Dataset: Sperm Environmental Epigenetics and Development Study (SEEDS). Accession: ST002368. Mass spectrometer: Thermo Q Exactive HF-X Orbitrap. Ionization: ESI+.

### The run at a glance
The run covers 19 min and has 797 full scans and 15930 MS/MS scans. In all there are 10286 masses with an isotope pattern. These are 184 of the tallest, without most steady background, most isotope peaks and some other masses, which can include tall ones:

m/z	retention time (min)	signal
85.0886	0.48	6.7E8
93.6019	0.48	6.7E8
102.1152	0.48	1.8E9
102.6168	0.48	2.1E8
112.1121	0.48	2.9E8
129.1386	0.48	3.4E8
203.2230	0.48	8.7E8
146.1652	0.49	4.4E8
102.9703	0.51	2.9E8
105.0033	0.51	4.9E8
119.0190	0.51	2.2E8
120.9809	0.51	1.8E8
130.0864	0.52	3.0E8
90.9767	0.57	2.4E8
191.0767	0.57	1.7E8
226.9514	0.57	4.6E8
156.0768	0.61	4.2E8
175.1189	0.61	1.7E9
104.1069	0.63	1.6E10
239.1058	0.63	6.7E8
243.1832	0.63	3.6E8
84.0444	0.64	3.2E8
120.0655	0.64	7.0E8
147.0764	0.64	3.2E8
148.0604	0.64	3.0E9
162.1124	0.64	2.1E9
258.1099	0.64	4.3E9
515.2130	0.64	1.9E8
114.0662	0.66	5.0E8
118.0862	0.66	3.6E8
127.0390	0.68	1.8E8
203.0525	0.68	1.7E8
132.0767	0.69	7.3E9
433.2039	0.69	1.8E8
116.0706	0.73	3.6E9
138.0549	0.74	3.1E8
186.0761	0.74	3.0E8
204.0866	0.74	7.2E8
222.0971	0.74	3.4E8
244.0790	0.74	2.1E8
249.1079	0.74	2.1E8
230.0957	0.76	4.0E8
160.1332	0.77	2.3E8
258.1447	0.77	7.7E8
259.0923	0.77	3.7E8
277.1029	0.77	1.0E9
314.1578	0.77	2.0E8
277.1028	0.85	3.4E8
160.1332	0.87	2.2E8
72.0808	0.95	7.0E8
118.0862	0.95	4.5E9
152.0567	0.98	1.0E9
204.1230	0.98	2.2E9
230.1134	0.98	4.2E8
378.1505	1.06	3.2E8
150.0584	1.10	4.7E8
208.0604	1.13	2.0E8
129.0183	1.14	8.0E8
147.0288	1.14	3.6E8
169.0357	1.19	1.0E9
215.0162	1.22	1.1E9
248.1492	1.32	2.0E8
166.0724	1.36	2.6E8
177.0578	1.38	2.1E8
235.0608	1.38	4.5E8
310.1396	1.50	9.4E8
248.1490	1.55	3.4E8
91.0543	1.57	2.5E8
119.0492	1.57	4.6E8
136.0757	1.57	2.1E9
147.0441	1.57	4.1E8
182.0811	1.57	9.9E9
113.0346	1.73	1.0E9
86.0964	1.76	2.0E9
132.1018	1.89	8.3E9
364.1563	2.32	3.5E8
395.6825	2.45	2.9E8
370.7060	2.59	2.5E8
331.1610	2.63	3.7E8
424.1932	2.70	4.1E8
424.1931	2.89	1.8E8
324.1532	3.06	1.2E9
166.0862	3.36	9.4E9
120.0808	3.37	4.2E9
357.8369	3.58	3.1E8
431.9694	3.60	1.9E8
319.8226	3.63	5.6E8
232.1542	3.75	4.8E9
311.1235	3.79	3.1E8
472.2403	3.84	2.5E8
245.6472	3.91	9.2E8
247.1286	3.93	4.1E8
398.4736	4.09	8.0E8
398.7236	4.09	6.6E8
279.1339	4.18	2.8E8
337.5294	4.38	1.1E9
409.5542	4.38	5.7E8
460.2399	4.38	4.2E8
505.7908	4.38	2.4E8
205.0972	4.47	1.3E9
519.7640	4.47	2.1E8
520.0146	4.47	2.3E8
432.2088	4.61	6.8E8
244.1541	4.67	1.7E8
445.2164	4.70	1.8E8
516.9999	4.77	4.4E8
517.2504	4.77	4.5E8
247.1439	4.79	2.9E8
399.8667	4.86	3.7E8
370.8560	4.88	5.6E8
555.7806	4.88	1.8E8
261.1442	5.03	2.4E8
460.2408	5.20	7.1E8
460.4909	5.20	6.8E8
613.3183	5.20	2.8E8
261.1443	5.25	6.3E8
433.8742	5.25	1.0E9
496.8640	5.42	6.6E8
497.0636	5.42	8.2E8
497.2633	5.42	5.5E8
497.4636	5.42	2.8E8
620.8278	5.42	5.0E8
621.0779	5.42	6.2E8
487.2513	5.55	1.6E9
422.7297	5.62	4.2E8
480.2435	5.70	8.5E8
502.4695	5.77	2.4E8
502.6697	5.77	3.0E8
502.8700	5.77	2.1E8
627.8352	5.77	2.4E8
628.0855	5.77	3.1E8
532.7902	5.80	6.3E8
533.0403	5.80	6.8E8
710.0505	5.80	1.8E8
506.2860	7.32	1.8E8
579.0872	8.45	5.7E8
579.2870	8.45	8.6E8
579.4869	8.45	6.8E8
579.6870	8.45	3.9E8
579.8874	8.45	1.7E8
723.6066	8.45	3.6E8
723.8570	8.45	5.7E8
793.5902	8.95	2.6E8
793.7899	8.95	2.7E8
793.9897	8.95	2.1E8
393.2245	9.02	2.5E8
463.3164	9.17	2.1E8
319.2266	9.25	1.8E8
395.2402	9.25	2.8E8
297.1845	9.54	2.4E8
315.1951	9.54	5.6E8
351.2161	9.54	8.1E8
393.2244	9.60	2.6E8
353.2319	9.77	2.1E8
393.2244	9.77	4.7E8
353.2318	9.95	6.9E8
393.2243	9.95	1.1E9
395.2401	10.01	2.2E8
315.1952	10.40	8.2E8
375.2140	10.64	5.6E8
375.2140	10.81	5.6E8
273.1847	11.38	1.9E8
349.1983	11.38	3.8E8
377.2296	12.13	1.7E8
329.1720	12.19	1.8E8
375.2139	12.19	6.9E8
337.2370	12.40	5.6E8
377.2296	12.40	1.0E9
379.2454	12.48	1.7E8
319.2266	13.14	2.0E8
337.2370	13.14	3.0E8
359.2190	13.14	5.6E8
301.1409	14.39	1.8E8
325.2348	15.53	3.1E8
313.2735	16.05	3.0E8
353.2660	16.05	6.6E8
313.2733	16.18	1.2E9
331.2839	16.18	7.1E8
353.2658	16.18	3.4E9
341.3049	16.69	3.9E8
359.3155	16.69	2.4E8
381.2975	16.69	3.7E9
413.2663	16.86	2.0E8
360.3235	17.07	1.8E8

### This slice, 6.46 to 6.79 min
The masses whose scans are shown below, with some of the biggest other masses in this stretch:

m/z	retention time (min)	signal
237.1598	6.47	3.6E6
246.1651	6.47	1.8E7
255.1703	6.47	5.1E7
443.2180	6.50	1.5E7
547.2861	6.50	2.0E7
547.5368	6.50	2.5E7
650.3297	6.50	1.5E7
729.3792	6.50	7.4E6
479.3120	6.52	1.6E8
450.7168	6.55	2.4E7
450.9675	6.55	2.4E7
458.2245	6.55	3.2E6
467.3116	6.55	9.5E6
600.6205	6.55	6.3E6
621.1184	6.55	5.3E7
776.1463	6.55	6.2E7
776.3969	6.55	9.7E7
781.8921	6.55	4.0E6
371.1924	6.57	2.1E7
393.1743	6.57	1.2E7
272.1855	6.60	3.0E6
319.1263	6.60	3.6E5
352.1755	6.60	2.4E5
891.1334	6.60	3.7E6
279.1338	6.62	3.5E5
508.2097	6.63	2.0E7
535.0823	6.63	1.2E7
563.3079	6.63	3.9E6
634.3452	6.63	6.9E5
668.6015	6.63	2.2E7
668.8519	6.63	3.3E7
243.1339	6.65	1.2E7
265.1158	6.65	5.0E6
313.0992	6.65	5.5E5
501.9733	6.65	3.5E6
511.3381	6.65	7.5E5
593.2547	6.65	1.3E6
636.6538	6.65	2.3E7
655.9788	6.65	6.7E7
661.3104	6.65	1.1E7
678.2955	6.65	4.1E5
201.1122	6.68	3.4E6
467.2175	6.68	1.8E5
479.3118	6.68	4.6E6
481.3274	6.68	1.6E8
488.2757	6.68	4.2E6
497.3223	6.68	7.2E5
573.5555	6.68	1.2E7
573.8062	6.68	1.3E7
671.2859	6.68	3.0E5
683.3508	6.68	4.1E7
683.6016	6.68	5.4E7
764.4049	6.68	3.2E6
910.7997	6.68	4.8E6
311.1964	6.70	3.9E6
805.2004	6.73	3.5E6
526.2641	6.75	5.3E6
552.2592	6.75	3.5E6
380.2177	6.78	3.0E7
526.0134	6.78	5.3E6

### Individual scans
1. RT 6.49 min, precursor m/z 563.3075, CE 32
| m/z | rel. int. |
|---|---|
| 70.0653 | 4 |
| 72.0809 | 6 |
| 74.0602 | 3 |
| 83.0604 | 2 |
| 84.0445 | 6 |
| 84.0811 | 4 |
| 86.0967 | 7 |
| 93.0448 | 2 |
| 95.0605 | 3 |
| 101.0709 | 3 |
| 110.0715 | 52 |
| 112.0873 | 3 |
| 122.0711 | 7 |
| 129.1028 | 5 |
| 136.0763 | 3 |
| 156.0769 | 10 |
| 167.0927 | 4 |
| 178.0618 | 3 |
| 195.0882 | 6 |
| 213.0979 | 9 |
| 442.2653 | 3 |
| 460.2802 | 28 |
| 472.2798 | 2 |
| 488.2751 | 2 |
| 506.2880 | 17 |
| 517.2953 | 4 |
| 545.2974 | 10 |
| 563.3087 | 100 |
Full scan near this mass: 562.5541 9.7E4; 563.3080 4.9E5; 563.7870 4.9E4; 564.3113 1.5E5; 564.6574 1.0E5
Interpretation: Mass differences fit H2O to 545.2974. Tentative formulas, best first: C28H43N4O8+, score 0.79. If right, neutral C28H42N4O8, [M+H]+. Under C28H43N4O8+: peaks explained: 545.2974 C28H41N4O7+, 460.2802 C25H38N3O5+, 195.0882 C8H11N4O2+, 178.0618 C8H8N3O2+, 167.0927 C7H11N4O+, 156.0769 C6H10N3O2+, 136.0763 C8H10NO+, 129.1028 C6H13N2O+, 122.0711 C6H8N3+, 112.0873 C5H10N3+, 110.0715 C5H8N3+, 101.0709 C4H9N2O+, 95.0605 C5H7N2+, 86.0967 C5H12N+, 84.0811 C5H10N+, 84.0445 C4H6NO+, 83.0604 C4H7N2+, 74.0602 C3H8NO+, 72.0809 C4H10N+, 70.0653 C4H8N+.

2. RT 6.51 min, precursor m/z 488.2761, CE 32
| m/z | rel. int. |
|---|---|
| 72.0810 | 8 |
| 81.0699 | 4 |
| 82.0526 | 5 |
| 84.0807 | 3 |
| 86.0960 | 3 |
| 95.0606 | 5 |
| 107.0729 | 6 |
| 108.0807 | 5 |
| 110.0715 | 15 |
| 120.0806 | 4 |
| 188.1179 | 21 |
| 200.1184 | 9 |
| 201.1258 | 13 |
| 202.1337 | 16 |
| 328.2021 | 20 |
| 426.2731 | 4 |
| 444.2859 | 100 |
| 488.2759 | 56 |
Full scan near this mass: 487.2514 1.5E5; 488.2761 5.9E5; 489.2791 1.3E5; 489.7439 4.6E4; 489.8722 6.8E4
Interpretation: Best ion formula, uncertain: C26H38N3O6+. This ion alone may not settle the call. (p = 0.74).
Peaks: 488.2759: C26H38N3O6+ (precursor) | 444.2859: C25H38N3O4+ | 328.2021: C19H26N3O2+ | 202.1337: C12H16N3+ | 201.1258: C12H15N3+• | 200.1184: C12H14N3+ | 188.1179: C11H14N3+ | 110.0715: C5H8N3+ | 108.0807: C7H10N+ | 95.0606: C5H7N2+ | 72.0810: C4H10N+

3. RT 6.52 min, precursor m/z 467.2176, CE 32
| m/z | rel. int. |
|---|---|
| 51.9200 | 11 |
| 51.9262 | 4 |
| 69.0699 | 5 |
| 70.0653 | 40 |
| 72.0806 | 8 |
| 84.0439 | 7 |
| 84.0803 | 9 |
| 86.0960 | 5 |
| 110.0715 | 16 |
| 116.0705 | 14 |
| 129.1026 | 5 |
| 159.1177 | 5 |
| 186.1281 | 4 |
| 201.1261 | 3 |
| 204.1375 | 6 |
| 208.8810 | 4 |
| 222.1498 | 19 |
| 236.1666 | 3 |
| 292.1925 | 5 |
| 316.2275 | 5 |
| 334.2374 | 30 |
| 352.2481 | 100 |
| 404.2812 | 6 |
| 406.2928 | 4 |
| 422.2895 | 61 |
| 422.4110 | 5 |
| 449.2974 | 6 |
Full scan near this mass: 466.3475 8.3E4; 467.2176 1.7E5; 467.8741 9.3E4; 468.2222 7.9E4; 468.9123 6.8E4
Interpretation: Low-mass fragments fit 129.1026 C6H13N2O+, 116.0705 C5H10NO2+, 110.0715 C5H8N3+, 86.0960 C5H12N+, 84.0803 C5H10N+, 84.0439 C4H6NO+, 72.0806 C4H10N+, 70.0653 C4H8N+. The spectrum may be mixed.

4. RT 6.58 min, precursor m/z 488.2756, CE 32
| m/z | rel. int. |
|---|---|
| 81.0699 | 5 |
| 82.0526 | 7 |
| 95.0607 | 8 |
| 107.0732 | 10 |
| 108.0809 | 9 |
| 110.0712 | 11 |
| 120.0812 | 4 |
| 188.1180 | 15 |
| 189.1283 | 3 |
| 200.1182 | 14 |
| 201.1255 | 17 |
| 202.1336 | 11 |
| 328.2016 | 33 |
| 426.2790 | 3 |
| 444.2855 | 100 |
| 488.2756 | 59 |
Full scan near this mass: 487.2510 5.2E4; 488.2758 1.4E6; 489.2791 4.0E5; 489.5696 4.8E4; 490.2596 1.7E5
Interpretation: Best ion formula, uncertain: C26H38N3O6+. This ion alone may not settle the call. (p = 0.75).
Peaks: 488.2756: C26H38N3O6+ (precursor) | 444.2855: C25H38N3O4+ | 328.2016: C19H26N3O2+ | 202.1336: C12H16N3+ | 201.1255: C12H15N3+• | 200.1182: C12H14N3+ | 188.1180: C11H14N3+ | 110.0712: C5H8N3+ | 108.0809: C7H10N+ | 95.0607: C5H7N2+ | 81.0699: C6H9+

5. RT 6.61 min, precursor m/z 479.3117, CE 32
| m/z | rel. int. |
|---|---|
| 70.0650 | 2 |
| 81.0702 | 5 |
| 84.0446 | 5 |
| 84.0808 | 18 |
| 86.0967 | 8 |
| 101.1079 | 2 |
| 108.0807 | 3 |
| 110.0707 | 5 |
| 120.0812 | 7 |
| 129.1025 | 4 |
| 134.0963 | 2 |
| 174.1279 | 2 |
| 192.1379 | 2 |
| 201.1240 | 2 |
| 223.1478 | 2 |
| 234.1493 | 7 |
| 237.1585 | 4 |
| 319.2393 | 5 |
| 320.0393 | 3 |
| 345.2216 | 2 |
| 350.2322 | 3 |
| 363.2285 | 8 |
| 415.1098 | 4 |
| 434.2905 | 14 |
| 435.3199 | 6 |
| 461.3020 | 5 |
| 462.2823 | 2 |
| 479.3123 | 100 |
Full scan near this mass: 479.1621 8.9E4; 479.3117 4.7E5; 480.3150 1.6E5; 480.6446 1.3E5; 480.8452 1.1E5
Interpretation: Composition C26H43N2O6+; not identified further. A better scan would help confirm this. (p = 0.95).
Peaks: 479.3123: C26H43N2O6+ (precursor) | 461.3020: C26H41N2O5+ | 434.2905: C25H40NO5+ | 363.2285: C20H31N2O4+ | 350.2322: C20H32NO4+ | 345.2216: C25H29O+ | 319.2393: C19H31N2O2+ | 234.1493: C14H20NO2+ | 223.1478: C17H19+ | 201.1240: C9H17N2O3+ | 192.1379: C12H18NO+ | 174.1279: C12H16N+ | 134.0963: C9H12N+ | 129.1025: C6H13N2O+ | 120.0812: C8H10N+ | 108.0807: C7H10N+ | 101.1079: C5H13N2+ | 86.0967: C5H12N+ | 84.0808: C5H10N+ | 84.0446: C4H6NO+ | 81.0702: C6H9+ | 70.0650: C4H8N+

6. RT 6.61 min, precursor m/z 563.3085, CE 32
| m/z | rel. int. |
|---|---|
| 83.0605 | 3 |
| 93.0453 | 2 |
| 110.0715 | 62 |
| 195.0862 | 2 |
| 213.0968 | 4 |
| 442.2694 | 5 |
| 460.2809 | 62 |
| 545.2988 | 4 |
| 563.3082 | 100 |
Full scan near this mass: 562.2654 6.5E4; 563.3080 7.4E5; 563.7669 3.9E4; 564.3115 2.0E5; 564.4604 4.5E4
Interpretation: Low-mass fragments fit 110.0715 C5H8N3+, 83.0605 C4H7N2+. Tentative formulas, best first: C28H43N4O8+, score 0.26.

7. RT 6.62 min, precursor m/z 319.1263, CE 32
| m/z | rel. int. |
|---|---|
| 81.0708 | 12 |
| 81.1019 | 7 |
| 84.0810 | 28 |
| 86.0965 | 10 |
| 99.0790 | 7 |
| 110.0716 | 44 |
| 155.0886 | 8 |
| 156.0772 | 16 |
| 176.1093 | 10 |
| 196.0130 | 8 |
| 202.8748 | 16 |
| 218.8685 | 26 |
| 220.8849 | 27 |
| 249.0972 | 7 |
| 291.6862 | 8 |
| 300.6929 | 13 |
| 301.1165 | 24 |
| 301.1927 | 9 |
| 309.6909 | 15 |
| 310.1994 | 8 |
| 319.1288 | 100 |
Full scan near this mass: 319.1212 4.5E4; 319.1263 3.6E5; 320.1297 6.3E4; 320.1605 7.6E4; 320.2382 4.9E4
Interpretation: Mass differences fit H2O to 301.1165. Low-mass fragments fit 156.0772 C6H10N3O2+, 110.0716 C5H8N3+, 86.0965 C5H12N+, 84.0810 C5H10N+.

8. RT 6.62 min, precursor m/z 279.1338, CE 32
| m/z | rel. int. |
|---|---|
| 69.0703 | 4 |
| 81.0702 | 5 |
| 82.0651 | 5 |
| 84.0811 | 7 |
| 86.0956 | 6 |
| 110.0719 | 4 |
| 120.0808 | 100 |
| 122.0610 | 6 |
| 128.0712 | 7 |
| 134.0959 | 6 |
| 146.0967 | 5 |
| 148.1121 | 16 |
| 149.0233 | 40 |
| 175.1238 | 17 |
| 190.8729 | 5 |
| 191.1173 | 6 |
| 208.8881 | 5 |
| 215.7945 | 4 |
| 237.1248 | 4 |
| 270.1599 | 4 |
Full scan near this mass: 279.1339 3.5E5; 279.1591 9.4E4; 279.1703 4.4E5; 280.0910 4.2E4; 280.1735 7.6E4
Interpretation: Low-mass fragments fit 148.1121 C10H14N+, 128.0712 C6H10NO2+, 120.0808 C8H10N+, 84.0811 C5H10N+. Tentative formulas, best first: C14H19N2O4+, score 0.46. The spectrum may be mixed.

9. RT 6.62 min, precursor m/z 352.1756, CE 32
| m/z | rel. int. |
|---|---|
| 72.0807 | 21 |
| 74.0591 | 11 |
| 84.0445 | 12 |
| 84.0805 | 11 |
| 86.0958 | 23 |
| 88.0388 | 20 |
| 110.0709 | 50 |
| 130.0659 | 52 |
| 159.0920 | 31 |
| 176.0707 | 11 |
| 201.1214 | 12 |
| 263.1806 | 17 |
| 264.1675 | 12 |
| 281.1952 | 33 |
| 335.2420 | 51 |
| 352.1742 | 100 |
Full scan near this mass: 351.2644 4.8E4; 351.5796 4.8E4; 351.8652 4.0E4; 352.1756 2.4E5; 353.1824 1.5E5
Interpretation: Low-mass fragments fit 159.0920 C10H11N2+, 110.0709 C5H8N3+, 88.0388 C3H6NO2+, 84.0805 C5H10N+, 84.0445 C4H6NO+, 72.0807 C4H10N+.

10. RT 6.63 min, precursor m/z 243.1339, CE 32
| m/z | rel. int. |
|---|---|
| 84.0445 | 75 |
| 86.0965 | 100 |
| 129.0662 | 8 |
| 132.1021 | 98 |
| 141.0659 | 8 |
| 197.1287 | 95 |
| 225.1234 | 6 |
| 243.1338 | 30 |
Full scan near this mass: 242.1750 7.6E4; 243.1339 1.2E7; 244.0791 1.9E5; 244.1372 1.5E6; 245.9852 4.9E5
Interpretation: Composition C11H19N2O4+; not identified further. (p = 1.00).
Peaks: 243.1338: C11H19N2O4+ (precursor) | 225.1234: C11H17N2O3+ | 197.1287: C10H17N2O2+ | 141.0659: C6H9N2O2+ | 132.1021: C6H14NO2+ | 129.0662: C5H9N2O2+ | 86.0965: C5H12N+ | 84.0445: C4H6NO+

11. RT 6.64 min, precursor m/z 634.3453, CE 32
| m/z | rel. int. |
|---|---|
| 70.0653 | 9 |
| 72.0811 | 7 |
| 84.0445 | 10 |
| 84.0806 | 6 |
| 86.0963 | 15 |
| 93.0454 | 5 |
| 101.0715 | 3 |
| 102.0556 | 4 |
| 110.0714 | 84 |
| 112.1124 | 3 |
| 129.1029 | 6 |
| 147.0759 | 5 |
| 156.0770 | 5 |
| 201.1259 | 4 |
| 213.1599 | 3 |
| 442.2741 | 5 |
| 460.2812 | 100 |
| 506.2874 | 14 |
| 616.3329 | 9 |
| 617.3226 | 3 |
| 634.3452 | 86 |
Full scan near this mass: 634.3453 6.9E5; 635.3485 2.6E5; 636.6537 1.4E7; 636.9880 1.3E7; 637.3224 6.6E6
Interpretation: Low-mass fragments fit 129.1029 C6H13N2O+, 110.0714 C5H8N3+, 86.0963 C5H12N+, 84.0806 C5H10N+, 84.0445 C4H6NO+, 72.0811 C4H10N+, 70.0653 C4H8N+. Tentative formulas, best first: C31H48N5O9+, score 0.45.

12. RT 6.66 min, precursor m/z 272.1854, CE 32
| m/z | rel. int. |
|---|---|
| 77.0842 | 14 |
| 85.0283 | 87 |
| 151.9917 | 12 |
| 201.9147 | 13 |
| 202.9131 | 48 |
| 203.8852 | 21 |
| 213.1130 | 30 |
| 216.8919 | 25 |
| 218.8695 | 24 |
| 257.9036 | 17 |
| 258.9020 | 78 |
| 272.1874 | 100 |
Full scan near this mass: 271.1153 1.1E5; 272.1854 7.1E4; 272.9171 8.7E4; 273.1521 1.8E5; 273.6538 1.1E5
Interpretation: Composition C14H26NO4+; not identified further. A better scan would help confirm this. Some main peaks are unassigned, so the spectrum may be mixed. The spectrum may be mixed.

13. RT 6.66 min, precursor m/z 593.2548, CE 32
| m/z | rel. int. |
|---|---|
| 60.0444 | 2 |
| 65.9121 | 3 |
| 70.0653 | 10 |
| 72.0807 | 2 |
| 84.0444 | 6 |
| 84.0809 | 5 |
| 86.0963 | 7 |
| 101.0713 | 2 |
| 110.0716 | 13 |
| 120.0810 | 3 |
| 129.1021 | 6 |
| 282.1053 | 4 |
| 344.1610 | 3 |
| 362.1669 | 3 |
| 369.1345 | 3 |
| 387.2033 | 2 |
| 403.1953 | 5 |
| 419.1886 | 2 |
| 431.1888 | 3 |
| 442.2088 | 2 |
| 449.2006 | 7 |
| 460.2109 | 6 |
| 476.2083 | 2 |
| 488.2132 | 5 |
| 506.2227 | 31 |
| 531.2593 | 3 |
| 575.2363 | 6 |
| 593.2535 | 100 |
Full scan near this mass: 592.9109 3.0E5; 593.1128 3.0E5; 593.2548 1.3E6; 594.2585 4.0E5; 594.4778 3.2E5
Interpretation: Low-mass fragments fit 129.1021 C6H13N2O+, 120.0810 C8H10N+, 110.0716 C5H8N3+, 101.0713 C4H9N2O+, 86.0963 C5H12N+, 84.0809 C5H10N+, 84.0444 C4H6NO+, 72.0807 C4H10N+, 70.0653 C4H8N+, 60.0444 C2H6NO+.

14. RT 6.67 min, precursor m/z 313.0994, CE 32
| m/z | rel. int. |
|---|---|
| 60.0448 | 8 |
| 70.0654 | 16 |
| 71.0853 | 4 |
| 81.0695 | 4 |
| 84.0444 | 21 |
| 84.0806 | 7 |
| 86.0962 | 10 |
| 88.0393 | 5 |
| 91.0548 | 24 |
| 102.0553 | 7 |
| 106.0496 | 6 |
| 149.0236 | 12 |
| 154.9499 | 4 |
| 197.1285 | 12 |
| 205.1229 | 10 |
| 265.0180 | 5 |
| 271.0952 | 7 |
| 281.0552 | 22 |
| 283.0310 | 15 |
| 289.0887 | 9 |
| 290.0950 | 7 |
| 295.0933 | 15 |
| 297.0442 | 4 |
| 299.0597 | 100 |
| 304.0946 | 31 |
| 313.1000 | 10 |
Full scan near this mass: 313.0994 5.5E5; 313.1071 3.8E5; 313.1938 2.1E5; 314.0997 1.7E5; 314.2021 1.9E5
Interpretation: Low-mass fragments fit 106.0496 C3H8NO3+, 102.0553 C4H8NO2+, 91.0548 C7H7+, 88.0393 C3H6NO2+, 86.0962 C5H12N+, 84.0806 C5H10N+, 84.0444 C4H6NO+, 70.0654 C4H8N+, 60.0448 C2H6NO+. The spectrum may be mixed.

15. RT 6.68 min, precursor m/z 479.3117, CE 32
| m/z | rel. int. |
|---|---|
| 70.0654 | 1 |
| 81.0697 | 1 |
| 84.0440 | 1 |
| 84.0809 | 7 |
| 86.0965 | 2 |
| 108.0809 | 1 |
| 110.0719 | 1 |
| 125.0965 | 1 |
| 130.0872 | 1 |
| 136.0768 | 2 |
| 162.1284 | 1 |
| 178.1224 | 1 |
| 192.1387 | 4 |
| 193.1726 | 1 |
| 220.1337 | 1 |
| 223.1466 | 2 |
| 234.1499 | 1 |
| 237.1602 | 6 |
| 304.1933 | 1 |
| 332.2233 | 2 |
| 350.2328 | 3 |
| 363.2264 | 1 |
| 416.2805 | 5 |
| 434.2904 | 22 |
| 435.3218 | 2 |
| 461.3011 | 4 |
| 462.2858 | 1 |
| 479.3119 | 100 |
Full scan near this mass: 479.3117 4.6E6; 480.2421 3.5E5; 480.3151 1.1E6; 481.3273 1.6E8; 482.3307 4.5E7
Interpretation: Composition C26H43N2O6+; not identified further. (p = 0.97). Class: Carboxylic acids and derivatives.
Peaks: 479.3119: C26H43N2O6+ (precursor) | 461.3011: C26H41N2O5+ | 435.3218: C25H43N2O4+ | 434.2904: C25H40NO5+ | 416.2805: C25H38NO4+ | 350.2328: C20H32NO4+ | 332.2233: C20H30NO3+ | 237.1602: C13H21N2O2+ | 234.1499: C14H20NO2+ | 220.1337: C13H18NO2+ | 192.1387: C12H18NO+ | 178.1224: C11H16NO+ | 136.0768: C8H10NO+ | 125.0965: C8H13O+ | 108.0809: C7H10N+ | 86.0965: C5H12N+ | 84.0809: C5H10N+ | 84.0440: C4H6NO+ | 81.0697: C6H9+ | 70.0654: C4H8N+

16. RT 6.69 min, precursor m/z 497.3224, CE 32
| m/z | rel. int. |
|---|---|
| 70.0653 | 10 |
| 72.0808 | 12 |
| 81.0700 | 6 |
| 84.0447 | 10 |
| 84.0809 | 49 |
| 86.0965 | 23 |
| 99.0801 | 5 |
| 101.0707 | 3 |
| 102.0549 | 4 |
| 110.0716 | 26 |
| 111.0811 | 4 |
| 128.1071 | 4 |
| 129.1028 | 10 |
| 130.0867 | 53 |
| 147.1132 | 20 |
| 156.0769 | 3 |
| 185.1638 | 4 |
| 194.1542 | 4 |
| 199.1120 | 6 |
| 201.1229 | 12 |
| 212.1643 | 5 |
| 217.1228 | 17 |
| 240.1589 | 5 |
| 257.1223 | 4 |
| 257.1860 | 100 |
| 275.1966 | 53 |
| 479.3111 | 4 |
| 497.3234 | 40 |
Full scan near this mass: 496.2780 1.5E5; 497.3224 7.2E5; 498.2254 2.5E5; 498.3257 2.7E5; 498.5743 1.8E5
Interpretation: Best ion formula, uncertain: C26H45N2O7+. This ion alone may not settle the call. (p = 0.78).
Peaks: 497.3234: C26H45N2O7+ (precursor) | 275.1966: C13H27N2O4+ | 257.1860: C13H25N2O3+ | 240.1589: C13H22NO3+ | 217.1228: C14H17O2+ | 212.1643: C12H22NO2+ | 201.1229: C9H17N2O3+ | 199.1120: C14H15O+ | 194.1542: C12H20NO+ | 147.1132: C6H15N2O2+ | 130.0867: C6H12NO2+ | 129.1028: C6H13N2O+ | 128.1071: C7H14NO+ | 99.0801: C6H11O+ | 86.0965: C5H12N+ | 84.0809: C5H10N+ | 84.0447: C4H6NO+ | 81.0700: C6H9+ | 72.0808: C4H10N+ | 70.0653: C4H8N+

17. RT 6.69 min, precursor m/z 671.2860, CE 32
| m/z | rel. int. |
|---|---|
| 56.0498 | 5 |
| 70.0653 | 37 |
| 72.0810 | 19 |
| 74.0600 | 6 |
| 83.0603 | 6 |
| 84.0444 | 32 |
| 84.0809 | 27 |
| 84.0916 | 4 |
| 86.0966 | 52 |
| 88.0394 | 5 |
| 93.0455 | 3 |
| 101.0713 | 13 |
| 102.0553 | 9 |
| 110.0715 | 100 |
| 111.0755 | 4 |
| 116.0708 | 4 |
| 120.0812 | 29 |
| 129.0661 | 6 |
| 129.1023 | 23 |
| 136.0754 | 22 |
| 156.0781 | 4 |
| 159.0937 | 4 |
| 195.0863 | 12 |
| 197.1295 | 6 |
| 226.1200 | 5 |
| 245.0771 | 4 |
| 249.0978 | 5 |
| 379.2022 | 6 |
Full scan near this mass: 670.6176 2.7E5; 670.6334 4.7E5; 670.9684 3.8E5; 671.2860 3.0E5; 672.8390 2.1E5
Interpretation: Low-mass fragments fit 136.0754 C8H10NO+, 129.1023 C6H13N2O+, 129.0661 C5H9N2O2+, 120.0812 C8H10N+, 110.0715 C5H8N3+, 102.0553 C4H8NO2+, 101.0713 C4H9N2O+, 88.0394 C3H6NO2+, 86.0966 C5H12N+, 84.0809 C5H10N+, 84.0444 C4H6NO+, 83.0603 C4H7N2+, 74.0600 C3H8NO+, 72.0810 C4H10N+, 70.0653 C4H8N+, 56.0498 C3H6N+. The spectrum may be mixed.

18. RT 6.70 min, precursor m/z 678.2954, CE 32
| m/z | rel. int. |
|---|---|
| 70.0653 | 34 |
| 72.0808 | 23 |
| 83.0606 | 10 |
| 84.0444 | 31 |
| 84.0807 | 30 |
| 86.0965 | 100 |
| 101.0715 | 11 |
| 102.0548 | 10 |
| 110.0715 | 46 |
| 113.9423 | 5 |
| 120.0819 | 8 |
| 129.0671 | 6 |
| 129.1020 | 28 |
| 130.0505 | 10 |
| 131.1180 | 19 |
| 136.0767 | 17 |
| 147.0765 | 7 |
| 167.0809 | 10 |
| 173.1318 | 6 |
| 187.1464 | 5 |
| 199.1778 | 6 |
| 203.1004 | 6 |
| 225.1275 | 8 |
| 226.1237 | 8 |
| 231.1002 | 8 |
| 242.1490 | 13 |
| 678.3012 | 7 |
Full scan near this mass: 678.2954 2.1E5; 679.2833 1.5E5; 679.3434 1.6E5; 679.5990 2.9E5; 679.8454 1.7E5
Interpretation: Low-mass fragments fit 147.0765 C5H11N2O3+, 131.1180 C6H15N2O+, 130.0505 C5H8NO3+, 129.1020 C6H13N2O+, 110.0715 C5H8N3+, 102.0548 C4H8NO2+, 101.0715 C4H9N2O+, 86.0965 C5H12N+, 84.0807 C5H10N+, 84.0444 C4H6NO+, 83.0606 C4H7N2+, 72.0808 C4H10N+, 70.0653 C4H8N+.

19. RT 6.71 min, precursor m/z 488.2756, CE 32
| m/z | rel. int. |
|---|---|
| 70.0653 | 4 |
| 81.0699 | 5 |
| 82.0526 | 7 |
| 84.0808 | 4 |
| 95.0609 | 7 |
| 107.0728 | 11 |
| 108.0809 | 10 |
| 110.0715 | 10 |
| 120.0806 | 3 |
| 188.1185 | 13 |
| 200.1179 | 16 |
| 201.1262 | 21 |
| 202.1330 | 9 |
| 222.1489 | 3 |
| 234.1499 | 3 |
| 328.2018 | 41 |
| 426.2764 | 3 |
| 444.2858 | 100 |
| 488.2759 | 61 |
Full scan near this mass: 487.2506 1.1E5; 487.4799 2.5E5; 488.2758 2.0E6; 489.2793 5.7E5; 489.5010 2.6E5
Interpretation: Composition C26H38N3O6+; not identified further. This ion alone may not settle the call. (p = 0.90).
Peaks: 488.2759: C26H38N3O6+ (precursor) | 444.2858: C25H38N3O4+ | 328.2018: C19H26N3O2+ | 202.1330: C12H16N3+ | 201.1262: C12H15N3+• | 200.1179: C12H14N3+ | 188.1185: C11H14N3+ | 110.0715: C5H8N3+ | 108.0809: C7H10N+ | 107.0728: C7H9N+• | 95.0609: C5H7N2+ | 81.0699: C6H9+

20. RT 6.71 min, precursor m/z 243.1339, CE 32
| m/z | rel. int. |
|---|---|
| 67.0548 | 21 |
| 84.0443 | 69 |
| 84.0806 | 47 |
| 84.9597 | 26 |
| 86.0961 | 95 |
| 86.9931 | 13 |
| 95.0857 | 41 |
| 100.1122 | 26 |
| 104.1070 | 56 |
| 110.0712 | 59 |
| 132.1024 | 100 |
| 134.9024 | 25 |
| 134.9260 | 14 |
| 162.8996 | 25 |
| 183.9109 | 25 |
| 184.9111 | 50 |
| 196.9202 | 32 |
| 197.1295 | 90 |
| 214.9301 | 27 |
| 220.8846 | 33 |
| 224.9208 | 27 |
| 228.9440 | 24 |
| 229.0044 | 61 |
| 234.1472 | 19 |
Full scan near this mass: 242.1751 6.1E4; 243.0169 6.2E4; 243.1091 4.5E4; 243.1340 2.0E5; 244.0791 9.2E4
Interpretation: Mass differences fit CH2O2 to 197.1295. Low-mass fragments fit 132.1024 C6H14NO2+, 110.0712 C5H8N3+, 104.1070 C5H14NO+, 100.1122 C6H14N+, 95.0857 C7H11+, 86.0961 C5H12N+, 84.0806 C5H10N+, 84.0443 C4H6NO+, 67.0548 C5H7+.

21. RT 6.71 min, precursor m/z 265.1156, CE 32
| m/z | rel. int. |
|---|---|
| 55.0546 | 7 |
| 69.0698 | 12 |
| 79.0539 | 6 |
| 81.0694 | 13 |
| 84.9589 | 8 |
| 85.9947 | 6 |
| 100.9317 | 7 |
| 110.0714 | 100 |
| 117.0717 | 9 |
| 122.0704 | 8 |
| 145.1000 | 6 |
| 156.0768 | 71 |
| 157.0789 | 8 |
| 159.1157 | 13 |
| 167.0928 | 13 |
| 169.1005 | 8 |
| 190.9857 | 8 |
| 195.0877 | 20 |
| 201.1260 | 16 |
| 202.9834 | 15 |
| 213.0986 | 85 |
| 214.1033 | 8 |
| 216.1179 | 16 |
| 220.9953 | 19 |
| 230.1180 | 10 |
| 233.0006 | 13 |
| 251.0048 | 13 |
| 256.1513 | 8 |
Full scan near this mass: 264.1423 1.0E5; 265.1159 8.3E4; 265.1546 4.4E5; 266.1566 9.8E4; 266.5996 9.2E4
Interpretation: Composition C11H18N2NaO4+; not identified further. This ion alone may not settle the call. The spectrum may be mixed.

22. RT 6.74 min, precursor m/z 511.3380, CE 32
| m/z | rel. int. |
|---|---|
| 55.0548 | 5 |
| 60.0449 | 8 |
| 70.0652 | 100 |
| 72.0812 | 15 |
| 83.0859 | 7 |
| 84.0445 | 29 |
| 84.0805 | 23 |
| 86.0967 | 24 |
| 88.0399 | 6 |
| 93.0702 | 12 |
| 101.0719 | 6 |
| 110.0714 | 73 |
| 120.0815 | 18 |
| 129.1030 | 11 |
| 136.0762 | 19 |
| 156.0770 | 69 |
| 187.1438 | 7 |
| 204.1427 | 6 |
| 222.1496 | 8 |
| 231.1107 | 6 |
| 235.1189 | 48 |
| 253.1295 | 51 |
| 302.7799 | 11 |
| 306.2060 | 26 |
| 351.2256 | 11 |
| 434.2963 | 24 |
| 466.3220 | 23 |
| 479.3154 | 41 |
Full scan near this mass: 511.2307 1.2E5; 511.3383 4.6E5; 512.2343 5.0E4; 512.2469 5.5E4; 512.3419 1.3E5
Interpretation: Low-mass fragments fit 156.0770 C6H10N3O2+, 136.0762 C8H10NO+, 120.0815 C8H10N+, 110.0714 C5H8N3+, 93.0702 C7H9+, 88.0399 C3H6NO2+, 86.0967 C5H12N+, 84.0805 C5H10N+, 84.0445 C4H6NO+, 83.0859 C6H11+, 72.0812 C4H10N+, 70.0652 C4H8N+, 60.0449 C2H6NO+, 55.0548 C4H7+.

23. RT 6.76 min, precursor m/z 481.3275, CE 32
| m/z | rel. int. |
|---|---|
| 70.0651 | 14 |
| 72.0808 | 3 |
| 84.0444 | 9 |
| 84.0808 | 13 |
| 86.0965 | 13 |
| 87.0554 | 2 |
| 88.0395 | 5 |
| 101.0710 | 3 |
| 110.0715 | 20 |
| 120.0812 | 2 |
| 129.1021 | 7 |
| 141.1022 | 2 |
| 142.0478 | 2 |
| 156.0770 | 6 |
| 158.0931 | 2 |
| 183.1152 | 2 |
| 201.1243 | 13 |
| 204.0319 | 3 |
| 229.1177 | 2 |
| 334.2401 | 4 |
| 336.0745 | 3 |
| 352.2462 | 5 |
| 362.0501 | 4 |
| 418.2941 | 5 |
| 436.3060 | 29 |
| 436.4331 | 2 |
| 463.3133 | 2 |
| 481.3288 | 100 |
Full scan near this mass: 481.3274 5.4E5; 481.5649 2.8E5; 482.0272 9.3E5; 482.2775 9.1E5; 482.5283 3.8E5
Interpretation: Best ion formula, uncertain: C26H45N2O6+. A better scan would help confirm this. (p = 0.82) The spectrum may be mixed.
Peaks: 481.3288: C26H45N2O6+ (precursor) | 436.3060: C25H42NO5+ | 418.2941: C25H40NO4+ | 334.2401: C23H30N2+• | 229.1177: C10H17N2O4+ | 201.1243: C9H17N2O3+ | 141.1022: C7H13N2O+ | 129.1021: C6H13N2O+ | 120.0812: C8H10N+ | 101.0710: C4H9N2O+ | 88.0395: C3H6NO2+ | 87.0554: C3H7N2O+ | 86.0965: C5H12N+ | 84.0808: C5H10N+ | 84.0444: C4H6NO+ | 72.0808: C4H10N+ | 70.0651: C4H8N+

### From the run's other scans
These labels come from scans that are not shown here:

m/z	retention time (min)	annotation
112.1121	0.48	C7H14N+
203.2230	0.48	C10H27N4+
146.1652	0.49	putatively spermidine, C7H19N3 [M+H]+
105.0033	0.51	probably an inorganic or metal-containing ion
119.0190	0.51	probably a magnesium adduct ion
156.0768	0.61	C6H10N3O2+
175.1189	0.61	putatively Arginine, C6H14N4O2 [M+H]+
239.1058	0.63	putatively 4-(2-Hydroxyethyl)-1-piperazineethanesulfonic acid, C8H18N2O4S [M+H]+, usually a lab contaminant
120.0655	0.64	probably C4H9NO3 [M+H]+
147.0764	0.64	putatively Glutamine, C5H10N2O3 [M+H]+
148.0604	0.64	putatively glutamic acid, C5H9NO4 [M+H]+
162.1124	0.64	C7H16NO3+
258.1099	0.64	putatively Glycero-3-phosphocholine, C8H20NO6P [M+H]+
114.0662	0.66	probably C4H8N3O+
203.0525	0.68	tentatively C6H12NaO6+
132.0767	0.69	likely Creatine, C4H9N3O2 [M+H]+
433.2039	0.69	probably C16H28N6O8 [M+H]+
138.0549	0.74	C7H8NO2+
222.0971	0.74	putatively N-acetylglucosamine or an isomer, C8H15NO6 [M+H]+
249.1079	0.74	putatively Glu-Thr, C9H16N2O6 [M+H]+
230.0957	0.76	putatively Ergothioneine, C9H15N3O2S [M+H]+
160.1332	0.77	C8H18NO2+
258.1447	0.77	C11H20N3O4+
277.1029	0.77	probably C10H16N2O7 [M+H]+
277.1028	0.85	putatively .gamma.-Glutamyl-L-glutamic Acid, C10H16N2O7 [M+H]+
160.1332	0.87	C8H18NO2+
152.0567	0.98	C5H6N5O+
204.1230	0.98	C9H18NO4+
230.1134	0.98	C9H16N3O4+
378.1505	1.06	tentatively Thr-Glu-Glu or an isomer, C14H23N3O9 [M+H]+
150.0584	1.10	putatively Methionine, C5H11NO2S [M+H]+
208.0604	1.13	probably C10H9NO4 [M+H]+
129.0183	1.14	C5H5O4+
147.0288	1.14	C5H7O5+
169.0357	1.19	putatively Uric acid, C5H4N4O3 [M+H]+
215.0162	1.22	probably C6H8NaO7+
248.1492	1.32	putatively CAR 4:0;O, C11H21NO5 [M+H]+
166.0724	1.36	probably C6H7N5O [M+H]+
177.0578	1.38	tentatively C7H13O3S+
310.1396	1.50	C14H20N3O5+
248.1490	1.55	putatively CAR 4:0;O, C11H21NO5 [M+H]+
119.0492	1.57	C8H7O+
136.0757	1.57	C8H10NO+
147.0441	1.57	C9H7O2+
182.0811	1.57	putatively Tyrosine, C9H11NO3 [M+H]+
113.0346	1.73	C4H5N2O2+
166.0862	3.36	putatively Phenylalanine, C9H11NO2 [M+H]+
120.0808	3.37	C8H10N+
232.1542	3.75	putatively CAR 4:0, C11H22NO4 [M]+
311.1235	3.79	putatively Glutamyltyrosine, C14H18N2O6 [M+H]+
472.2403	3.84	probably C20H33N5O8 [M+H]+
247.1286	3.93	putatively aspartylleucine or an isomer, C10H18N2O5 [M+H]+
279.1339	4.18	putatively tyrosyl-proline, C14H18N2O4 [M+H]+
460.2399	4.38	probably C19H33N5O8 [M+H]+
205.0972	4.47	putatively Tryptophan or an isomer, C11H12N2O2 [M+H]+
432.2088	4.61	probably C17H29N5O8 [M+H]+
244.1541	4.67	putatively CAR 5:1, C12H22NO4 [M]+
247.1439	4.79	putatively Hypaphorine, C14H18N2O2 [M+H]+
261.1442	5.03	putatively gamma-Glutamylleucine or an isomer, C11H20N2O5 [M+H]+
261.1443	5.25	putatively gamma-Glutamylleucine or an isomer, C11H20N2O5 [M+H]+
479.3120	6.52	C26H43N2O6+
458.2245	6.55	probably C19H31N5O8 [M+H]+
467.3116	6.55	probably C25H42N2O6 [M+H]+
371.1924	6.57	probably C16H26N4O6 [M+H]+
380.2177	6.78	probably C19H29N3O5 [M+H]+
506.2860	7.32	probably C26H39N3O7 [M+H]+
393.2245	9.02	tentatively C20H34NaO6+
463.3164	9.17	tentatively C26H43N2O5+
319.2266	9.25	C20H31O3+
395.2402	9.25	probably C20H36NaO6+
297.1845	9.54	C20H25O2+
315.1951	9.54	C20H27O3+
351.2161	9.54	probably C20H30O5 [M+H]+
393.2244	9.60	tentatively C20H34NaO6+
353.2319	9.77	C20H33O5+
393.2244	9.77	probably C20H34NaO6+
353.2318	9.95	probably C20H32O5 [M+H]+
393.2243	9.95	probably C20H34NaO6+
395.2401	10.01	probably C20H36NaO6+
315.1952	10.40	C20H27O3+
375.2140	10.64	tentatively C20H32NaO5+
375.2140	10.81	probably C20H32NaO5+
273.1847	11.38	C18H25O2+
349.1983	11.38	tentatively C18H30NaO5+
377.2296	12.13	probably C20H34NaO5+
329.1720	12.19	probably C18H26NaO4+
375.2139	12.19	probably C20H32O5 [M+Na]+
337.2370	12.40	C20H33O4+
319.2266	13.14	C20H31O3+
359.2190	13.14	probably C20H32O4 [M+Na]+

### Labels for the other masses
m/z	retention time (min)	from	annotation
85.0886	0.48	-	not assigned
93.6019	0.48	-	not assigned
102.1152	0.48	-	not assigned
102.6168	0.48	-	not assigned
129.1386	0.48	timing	probably [M+H-NH3]+ of the molecule that gives 146.1652 (putatively spermidine)
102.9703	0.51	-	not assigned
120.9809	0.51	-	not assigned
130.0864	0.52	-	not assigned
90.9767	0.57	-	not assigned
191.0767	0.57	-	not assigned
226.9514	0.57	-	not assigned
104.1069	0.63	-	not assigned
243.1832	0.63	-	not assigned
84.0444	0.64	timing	probably [M+H-2H2O]+ of the molecule that gives 120.0655 (C4H9NO3)
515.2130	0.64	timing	probably [2M+H]+ of the molecule that gives 258.1099 (putatively Glycero-3-phosphocholine)
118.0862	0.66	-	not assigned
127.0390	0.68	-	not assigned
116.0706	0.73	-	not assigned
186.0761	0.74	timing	probably [M+H-2H2O]+ of the molecule that gives 222.0971 (putatively N-acetylglucosamine or an isomer)
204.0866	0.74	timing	probably [M+H-H2O]+ of the molecule that gives 222.0971 (putatively N-acetylglucosamine or an isomer)
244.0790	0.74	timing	probably [M+Na]+ of the molecule that gives 222.0971 (putatively N-acetylglucosamine or an isomer)
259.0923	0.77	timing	probably [M+H-H2O]+ of the molecule that gives 277.1029 (C10H16N2O7)
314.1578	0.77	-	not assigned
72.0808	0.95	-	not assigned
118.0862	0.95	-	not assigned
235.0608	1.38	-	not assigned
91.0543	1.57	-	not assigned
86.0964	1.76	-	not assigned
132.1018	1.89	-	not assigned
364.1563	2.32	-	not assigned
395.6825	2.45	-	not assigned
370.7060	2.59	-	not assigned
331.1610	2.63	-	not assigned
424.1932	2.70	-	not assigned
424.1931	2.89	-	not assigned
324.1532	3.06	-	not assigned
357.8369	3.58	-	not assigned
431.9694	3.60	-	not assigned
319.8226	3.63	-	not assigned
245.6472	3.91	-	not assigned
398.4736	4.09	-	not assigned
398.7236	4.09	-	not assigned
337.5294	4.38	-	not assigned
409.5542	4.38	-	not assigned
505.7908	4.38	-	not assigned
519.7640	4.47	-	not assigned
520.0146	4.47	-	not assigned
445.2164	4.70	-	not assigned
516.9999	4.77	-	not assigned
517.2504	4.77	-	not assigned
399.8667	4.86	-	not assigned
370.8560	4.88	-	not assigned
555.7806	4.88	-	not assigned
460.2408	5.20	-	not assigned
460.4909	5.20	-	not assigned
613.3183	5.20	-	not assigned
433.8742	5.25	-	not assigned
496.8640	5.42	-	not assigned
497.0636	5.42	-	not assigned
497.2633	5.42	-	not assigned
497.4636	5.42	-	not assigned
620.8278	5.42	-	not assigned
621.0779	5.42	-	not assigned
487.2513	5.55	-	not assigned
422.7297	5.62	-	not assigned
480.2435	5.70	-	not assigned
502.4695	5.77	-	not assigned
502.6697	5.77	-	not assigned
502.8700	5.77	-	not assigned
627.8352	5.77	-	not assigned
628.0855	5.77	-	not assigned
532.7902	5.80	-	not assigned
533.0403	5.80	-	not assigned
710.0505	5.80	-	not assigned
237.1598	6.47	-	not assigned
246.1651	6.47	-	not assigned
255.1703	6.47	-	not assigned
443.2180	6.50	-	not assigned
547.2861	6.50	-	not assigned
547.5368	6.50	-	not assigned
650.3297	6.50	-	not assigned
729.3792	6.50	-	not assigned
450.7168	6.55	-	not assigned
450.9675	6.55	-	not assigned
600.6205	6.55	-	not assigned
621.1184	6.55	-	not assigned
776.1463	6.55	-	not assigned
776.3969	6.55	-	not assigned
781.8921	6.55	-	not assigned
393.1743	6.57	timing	probably [M+Na]+ of the molecule that gives 371.1924 (C16H26N4O6)
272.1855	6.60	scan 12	probably C14H26NO4+ (the spectrum may be mixed)
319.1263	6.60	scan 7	not assigned
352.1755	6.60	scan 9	not assigned
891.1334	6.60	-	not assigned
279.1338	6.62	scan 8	not assigned
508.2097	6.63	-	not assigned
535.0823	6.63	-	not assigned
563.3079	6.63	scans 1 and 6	not assigned
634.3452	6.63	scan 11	not assigned
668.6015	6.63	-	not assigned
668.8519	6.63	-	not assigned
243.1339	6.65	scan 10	C11H19N2O4+
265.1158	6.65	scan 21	probably C11H18N2NaO4+ (the spectrum may be mixed)
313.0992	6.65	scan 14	not assigned
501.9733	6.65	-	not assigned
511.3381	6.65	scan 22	not assigned
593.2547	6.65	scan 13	not assigned
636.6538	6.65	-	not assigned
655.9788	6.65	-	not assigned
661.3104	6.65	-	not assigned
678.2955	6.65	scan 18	not assigned
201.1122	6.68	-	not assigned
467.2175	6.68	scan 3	not assigned
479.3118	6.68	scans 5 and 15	probably C26H43N2O6+
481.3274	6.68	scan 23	tentatively C26H45N2O6+ (the spectrum may be mixed)
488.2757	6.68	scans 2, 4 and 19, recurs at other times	tentatively C26H38N3O6+ (perhaps background, or a peak's tail)
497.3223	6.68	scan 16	tentatively C26H45N2O7+
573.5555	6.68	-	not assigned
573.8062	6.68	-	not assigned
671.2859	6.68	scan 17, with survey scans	probably an isotope peak of 670.6174
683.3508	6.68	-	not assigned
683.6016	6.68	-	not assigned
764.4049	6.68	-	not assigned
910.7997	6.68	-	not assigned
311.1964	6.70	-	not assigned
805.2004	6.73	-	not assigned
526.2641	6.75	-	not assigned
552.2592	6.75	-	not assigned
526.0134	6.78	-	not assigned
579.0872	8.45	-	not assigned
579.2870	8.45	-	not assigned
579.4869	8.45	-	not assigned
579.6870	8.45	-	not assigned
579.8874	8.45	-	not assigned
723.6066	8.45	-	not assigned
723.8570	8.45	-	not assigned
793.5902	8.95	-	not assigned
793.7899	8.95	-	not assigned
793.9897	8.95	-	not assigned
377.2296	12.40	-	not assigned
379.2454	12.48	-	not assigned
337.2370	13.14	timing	probably [M+H]+ of the molecule that gives 359.2190 (C20H32O4)
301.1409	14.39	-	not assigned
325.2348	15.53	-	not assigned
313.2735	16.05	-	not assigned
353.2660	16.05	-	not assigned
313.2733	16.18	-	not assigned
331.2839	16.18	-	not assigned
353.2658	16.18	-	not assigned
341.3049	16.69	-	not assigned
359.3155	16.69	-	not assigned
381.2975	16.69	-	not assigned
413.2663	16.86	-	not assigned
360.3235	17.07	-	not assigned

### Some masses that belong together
- At 0.49 min, 2 masses probably come from one molecule, putatively spermidine (C7H19N3): 146.1652 [M+H]+ and 129.1386 [M+H-NH3]+.
- At 0.64 min, 2 masses probably come from one molecule, putatively Glycero-3-phosphocholine (C8H20NO6P): 258.1099 [M+H]+ and 515.2130 [2M+H]+.
- At 0.64 min, 2 masses probably come from one molecule, C4H9NO3: 120.0655 [M+H]+ and 84.0444 [M+H-2H2O]+.
- At 0.74 min, 4 masses probably come from one molecule, putatively N-acetylglucosamine or an isomer (C8H15NO6): 222.0971 [M+H]+, 244.0790 [M+Na]+, 204.0866 [M+H-H2O]+ and 186.0761 [M+H-2H2O]+.
- At 0.77 min, 2 masses probably come from one molecule, C10H16N2O7: 277.1029 [M+H]+ and 259.0923 [M+H-H2O]+.
- At 6.57 min, 2 masses probably come from one molecule, C16H26N4O6: 371.1924 [M+H]+ and 393.1743 [M+Na]+.
- At 13.14 min, 2 masses probably come from one molecule, C20H32O4: 359.2190 [M+Na]+ and 337.2370 [M+H]+.